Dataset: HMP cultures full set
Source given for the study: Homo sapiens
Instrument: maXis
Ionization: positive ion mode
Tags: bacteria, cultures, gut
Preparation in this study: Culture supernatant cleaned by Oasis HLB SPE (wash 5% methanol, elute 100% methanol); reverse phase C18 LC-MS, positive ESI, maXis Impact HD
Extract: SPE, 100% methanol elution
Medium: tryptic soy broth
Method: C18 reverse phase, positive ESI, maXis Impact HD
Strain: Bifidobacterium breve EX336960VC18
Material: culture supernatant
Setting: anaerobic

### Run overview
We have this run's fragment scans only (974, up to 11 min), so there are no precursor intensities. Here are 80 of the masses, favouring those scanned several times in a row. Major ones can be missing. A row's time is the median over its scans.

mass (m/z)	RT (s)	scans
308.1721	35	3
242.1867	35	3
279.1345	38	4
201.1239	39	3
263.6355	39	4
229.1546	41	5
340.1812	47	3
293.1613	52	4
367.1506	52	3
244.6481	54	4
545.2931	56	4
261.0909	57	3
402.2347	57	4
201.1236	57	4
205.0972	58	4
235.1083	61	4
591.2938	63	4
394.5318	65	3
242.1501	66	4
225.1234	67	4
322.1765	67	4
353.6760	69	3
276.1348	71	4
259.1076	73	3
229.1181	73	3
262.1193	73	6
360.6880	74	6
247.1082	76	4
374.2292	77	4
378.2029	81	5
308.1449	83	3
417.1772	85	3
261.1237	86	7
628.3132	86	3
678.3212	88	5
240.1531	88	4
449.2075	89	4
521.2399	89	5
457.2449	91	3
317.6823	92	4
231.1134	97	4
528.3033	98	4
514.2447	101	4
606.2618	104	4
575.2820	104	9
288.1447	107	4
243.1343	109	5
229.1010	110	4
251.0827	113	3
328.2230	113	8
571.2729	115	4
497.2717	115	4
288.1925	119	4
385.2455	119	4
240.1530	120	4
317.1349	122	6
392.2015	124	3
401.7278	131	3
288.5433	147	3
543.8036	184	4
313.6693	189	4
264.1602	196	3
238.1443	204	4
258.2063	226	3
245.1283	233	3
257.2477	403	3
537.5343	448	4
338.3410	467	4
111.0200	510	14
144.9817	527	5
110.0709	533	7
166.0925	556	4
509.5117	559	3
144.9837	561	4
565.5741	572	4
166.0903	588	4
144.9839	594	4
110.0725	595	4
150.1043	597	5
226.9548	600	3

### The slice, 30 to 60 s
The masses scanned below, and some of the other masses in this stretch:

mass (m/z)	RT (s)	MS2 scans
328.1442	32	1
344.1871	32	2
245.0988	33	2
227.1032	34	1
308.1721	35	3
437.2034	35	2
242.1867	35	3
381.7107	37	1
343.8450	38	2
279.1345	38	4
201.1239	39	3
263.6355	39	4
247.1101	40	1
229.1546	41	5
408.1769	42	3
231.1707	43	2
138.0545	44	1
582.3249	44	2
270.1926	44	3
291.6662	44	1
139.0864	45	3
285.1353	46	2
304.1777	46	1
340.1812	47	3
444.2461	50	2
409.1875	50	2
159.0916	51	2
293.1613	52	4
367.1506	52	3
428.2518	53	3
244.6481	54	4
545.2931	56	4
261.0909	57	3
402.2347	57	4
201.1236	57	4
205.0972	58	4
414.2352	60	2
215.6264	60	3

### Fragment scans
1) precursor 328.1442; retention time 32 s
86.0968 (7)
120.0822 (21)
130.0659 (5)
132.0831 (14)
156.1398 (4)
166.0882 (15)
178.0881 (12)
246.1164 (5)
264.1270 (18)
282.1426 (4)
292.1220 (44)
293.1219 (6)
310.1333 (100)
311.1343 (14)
Losses from the precursor: H2O to 310.1333, 2 H2O to 292.1220, CH2O2 + H2O to 264.1270. Fragments with one fitting formula: 86.0968 C5H12N+. No formula scored well. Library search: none.

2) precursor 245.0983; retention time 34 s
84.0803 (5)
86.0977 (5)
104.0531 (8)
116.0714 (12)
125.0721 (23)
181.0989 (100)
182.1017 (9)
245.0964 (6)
Ion formula probably C9H18NaO6+. The call may need more than this one scan. Much of the strong signal is not assigned to this ion.

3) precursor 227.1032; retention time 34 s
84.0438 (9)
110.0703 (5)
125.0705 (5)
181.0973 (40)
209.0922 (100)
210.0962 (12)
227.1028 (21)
Ion formula probably C10H15N2O4+. A better scan would help confirm this. (p = 0.84).
Assigned peaks: 84.0438: C4H6NO+ (loss of C6H9NO3); 125.0705: C6H9N2O+ (loss of C4H6O3); 181.0973: C9H13N2O2+ (loss of CH2O2); 209.0922: C10H13N2O3+ (loss of H2O); 227.1028: C10H15N2O4+ precursor

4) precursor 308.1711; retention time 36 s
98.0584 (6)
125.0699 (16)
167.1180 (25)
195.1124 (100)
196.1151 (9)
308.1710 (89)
Ion C14H22N5O3+, likely [M+H]+ of C14H21N5O3; structure open. (p = 0.80).
Assigned peaks: 125.0699: C6H9N2O+ (loss of C8H13N3O2); 167.1180: C9H15N2O+ (loss of C5H7N3O2); 195.1124: C10H15N2O2+ (loss of C4H7N3O); 308.1710: C14H22N5O3+ precursor

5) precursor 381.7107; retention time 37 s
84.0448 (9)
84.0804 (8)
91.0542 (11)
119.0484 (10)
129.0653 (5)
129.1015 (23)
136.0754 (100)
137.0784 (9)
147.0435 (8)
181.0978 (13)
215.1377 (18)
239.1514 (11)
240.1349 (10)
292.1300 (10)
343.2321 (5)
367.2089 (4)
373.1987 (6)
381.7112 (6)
Fragments with one fitting formula: 129.0653 C5H9N2O2+, 91.0542 C7H7+, 84.0804 C5H10N+, 84.0448 C4H6NO+. No formula scored well. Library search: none.

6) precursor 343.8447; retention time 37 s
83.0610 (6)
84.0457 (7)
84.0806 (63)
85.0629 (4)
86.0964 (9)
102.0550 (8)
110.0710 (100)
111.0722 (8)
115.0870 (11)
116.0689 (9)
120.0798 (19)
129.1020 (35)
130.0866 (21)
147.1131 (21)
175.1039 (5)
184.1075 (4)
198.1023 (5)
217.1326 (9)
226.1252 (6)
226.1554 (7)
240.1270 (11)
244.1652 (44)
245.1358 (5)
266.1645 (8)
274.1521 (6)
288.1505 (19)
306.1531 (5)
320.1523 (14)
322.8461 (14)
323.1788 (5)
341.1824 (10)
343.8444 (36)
Fragments with one fitting formula: 115.0870 C5H11N2O+, 102.0550 C4H8NO2+, 86.0964 C5H12N+, 84.0806 C5H10N+, 83.0610 C4H7N2+. Often a marker: 84.0806 (lysine or pipecolate immonium); isomers are possible. No formula scored well. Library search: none.

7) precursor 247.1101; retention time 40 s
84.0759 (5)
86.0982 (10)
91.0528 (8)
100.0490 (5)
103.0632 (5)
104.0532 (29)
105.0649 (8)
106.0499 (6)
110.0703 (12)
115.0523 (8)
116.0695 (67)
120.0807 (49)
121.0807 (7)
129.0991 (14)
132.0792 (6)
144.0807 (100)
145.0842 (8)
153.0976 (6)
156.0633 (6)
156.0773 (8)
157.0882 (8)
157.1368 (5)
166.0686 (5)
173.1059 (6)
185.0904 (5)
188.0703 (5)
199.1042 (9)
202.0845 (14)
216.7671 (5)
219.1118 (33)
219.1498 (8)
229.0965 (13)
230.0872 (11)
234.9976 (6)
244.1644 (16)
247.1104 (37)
[M+H]+ of C10H18N2O3S; a weak lead is Methionylproline, CSCCC(N)C(=O)N1CCCC1C(=O)O or something close to it. (p = 0.62). Likely class: Carboxylic acids and derivatives. A better scan would help confirm this.
Assigned peaks: 104.0532: C4H10NS+ (loss of C6H9NO3); 105.0649: C3H9N2O2+ (loss of C7H10OS); 106.0499: C3H8NO3+ (loss of C7H11NS); 116.0695: C5H10NO2+ (loss of C5H9NOS); 120.0807: C8H10N+; 144.0807: C10H10N+; 166.0686: C9H12NS+; 247.1104: C10H19N2O3S+ precursor

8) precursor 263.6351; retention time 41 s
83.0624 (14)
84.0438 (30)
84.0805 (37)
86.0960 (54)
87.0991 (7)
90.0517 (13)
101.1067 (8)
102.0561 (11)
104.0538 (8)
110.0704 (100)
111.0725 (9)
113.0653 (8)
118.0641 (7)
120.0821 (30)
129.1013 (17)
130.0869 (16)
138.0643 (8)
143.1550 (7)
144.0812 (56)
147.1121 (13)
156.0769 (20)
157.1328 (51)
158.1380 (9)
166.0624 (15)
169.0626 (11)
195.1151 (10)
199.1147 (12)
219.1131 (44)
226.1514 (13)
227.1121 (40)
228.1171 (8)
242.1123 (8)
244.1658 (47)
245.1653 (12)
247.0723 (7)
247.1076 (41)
No formula scored well. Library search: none.

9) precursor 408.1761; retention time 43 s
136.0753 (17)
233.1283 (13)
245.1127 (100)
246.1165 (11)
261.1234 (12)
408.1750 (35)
[M+H]+ of C19H25N3O7; probably Tyr-Pro-Glu, NC(Cc1ccc(O)cc1)C(=O)N1CCCC1C(=O)NC(CCC(=O)O)C(=O)O or a near isomer. (p = 0.77). Likely class: Polypeptides.
Assigned peaks: 136.0753: C8H10NO+; 233.1283: C13H17N2O2+ (loss of C6H9NO5); 245.1127: C10H17N2O5+ (loss of C9H9NO2); 261.1234: C14H17N2O3+ (loss of C5H9NO4); 408.1750: C19H26N3O7+ precursor

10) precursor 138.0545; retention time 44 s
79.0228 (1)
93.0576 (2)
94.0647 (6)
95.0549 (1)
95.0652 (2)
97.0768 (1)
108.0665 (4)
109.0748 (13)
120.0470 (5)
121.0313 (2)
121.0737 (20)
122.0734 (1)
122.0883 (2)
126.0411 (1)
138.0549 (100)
The ion is C7H8NO2+.

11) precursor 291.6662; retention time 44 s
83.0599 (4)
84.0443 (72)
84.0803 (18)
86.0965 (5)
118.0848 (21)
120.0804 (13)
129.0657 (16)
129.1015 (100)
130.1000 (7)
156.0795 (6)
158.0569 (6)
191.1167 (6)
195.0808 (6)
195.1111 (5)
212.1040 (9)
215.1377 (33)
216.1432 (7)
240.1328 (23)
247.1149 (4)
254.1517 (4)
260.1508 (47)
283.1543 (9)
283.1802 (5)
Fragments with one fitting formula: 86.0965 C5H12N+, 84.0803 C5H10N+, 84.0443 C4H6NO+. Often a marker: 84.0803 (lysine or pipecolate immonium), 84.0443 (glutamate or glutamine fragment); isomers are possible. No formula scored well. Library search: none.

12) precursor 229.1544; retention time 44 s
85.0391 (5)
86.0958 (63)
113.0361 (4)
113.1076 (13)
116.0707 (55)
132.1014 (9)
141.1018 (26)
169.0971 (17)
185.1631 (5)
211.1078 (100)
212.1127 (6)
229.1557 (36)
Ion C11H21N2O3+, likely [M+H]+ of C11H20N2O3; structure open. (p = 0.94). Likely class: Carboxylic acids and derivatives.
Assigned peaks: 85.0391: C3H5N2O+ (loss of C8H16O2); 86.0958: C5H12N+ (loss of C6H9NO3); 113.1076: C6H13N2+ (loss of C5H8O3); 116.0707: C5H10NO2+ (loss of C6H11NO); 132.1014: C6H14NO2+ (loss of C5H7NO); 141.1018: C7H13N2O+ (loss of C4H8O2); 169.0971: C8H13N2O2+ (loss of C3H8O); 229.1557: C11H21N2O3+ precursor

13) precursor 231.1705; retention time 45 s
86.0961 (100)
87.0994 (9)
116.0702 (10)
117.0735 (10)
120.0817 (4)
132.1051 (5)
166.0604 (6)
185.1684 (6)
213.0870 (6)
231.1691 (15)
Ion C11H23N2O3+, likely [M+H]+ of C11H22N2O3; structure open. (p = 0.93). Likely class: Carboxylic acids and derivatives. A better scan would help confirm this.
Assigned peaks: 86.0961: C5H12N+ (loss of C6H11NO3); 116.0702: C5H10NO2+ (loss of C6H13NO); 120.0817: C8H10N+; 231.1691: C11H23N2O3+ precursor
Chance of each structure for C11H22N2O3 [M+H]+: Valylleucine, CC(C)CC(NC(=O)C(N)C(C)C)C(=O)O: 7%; ValylIsoleucine, CCC(C)C(NC(=O)C(N)C(C)C)C(=O)O: 6%; Leucylvaline, CC(C)CC(N)C(=O)NC(C(=O)O)C(C)C: 5%; CCCCNCC(=O)NC(C(=O)O)C(C)C: 3%; 2-(5-aminopentanoylamino)-4-methylpentanoic acid, CC(C)CC(NC(=O)CCCCN)C(=O)O: 3%; not listed: 76%

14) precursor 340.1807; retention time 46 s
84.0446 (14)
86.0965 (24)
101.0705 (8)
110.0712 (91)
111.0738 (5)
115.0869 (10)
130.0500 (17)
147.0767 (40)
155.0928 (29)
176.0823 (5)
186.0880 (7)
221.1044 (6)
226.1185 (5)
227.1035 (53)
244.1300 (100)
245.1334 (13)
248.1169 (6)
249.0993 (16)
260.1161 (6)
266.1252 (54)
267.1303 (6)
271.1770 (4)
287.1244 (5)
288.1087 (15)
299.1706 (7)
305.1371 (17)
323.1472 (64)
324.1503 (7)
Fragments with one fitting formula: 130.0500 C5H8NO3+, 115.0869 C5H11N2O+, 101.0705 C4H9N2O+, 86.0965 C5H12N+, 84.0446 C4H6NO+. Often a marker: 86.0965 (leucine or isoleucine immonium); isomers are possible. No formula scored well. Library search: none.

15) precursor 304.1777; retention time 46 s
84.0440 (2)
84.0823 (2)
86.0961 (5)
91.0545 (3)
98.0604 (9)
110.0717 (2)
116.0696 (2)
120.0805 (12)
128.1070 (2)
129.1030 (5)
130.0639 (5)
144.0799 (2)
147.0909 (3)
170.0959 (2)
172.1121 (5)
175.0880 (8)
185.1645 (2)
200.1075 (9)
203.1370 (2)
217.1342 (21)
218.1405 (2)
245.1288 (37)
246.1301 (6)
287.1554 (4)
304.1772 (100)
[M+H]+ of C15H21N5O2; probably N=C(N)NCCCC1NC(=O)C(Cc2ccccc2)NC1=O or a near isomer. (p = 0.73). Likely class: Carboxylic acids and derivatives.
Assigned peaks: 84.0440: C4H6NO+; 86.0961: C5H12N+; 91.0545: C7H7+; 98.0604: C5H8NO+; 110.0717: C5H8N3+ (loss of C10H14N2O2); 116.0696: C5H10NO2+ (loss of C10H12N4); 120.0805: C8H10N+ (loss of C7H12N4O2); 128.1070: C7H14NO+ (loss of C8H8N4O); 129.1030: C6H13N2O+ (loss of C9H9N3O); 130.0639: C9H8N+ (loss of C6H14N4O2); 144.0799: C10H10N+ (loss of C5H12N4O2); 147.0909: C9H11N2+ (loss of C6H11N3O2); 170.0959: C12H12N+ (loss of C3H10N4O2); 172.1121: C12H14N+ (loss of C3H8N4O2); 200.1075: C13H14NO+ (loss of C2H8N4O); 217.1342: C13H17N2O+ (loss of C2H5N3O); 245.1288: C14H17N2O2+ (loss of CH5N3); 304.1772: C15H22N5O2+ precursor

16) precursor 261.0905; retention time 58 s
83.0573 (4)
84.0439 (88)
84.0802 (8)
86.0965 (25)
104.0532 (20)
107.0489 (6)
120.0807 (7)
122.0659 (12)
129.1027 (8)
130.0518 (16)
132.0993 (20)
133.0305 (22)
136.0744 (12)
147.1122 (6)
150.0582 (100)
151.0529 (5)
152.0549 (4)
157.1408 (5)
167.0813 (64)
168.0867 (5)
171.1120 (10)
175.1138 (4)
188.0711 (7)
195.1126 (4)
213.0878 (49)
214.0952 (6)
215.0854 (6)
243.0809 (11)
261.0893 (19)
C10H16N2O4S, [M+H]+: PyroGlu-Met or an isomer (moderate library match). CSCCC(NC(=O)C1CCC(=O)N1)C(=O)O. Compound class: Organic acids and derivatives / Carboxylic acids and derivatives.
Assigned peaks: 84.0439: C4H6NO+ (loss of C6H11NO3S); 84.0802: C5H10N+ (loss of C5H7NO4S); 86.0965: C5H12N+ (loss of C5H5NO4S); 104.0532: C4H10NS+ (loss of C6H7NO4); 120.0807: C8H10N+ (loss of C2H7NO4S); 129.1027: C6H13N2O+ (loss of C4H4O3S); 130.0518: C8H6N2+•; 133.0305: C5H9O2S+ (loss of C5H8N2O2); 150.0582: C5H12NO2S+ (loss of C5H5NO2); 167.0813: C8H11N2O2+ (loss of C2H6O2S); 213.0878: C9H13N2O4+ (loss of CH4S); 215.0854: C9H15N2O2S+ (loss of CH2O2); 243.0809: C10H15N2O3S+ (loss of H2O); 261.0893: C10H17N2O4S+ precursor

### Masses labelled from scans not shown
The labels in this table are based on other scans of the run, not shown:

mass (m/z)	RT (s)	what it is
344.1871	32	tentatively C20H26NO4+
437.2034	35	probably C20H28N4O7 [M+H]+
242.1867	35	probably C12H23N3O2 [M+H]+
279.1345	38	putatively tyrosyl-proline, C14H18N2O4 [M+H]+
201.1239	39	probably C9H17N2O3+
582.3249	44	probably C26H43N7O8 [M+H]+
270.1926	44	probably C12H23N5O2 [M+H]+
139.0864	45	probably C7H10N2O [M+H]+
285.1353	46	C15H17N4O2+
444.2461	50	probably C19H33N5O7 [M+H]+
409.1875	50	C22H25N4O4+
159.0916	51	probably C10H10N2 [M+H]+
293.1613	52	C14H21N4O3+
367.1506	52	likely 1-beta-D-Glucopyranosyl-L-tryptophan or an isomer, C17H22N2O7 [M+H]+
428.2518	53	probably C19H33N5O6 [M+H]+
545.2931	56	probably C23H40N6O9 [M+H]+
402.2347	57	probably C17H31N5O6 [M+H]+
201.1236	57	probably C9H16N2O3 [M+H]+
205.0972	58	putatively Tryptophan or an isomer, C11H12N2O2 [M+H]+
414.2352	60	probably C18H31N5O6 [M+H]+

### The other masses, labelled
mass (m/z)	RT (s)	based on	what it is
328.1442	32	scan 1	unassigned
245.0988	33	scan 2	tentatively C9H18NaO6+ (the spectrum may be mixed)
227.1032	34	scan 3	tentatively C10H15N2O4+
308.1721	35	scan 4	probably C14H21N5O3 [M+H]+
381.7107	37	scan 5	unassigned
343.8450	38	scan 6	unassigned
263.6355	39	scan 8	unassigned
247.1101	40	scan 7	tentatively Methionylproline or an isomer, C10H18N2O3S [M+H]+
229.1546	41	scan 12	probably C11H20N2O3 [M+H]+
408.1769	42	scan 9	likely Tyr-Pro-Glu or an isomer, C19H25N3O7 [M+H]+
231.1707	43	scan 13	probably C11H22N2O3 [M+H]+
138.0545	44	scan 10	probably C7H8NO2+
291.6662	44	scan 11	unassigned
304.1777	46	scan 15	likely N=C(N)NCCCC1NC(=O)C(Cc2ccccc2)NC1=O or an isomer, C15H21N5O2 [M+H]+
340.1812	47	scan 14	unassigned
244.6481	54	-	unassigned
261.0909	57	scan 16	tentatively PyroGlu-Met or an isomer, C10H16N2O4S [M+H]+
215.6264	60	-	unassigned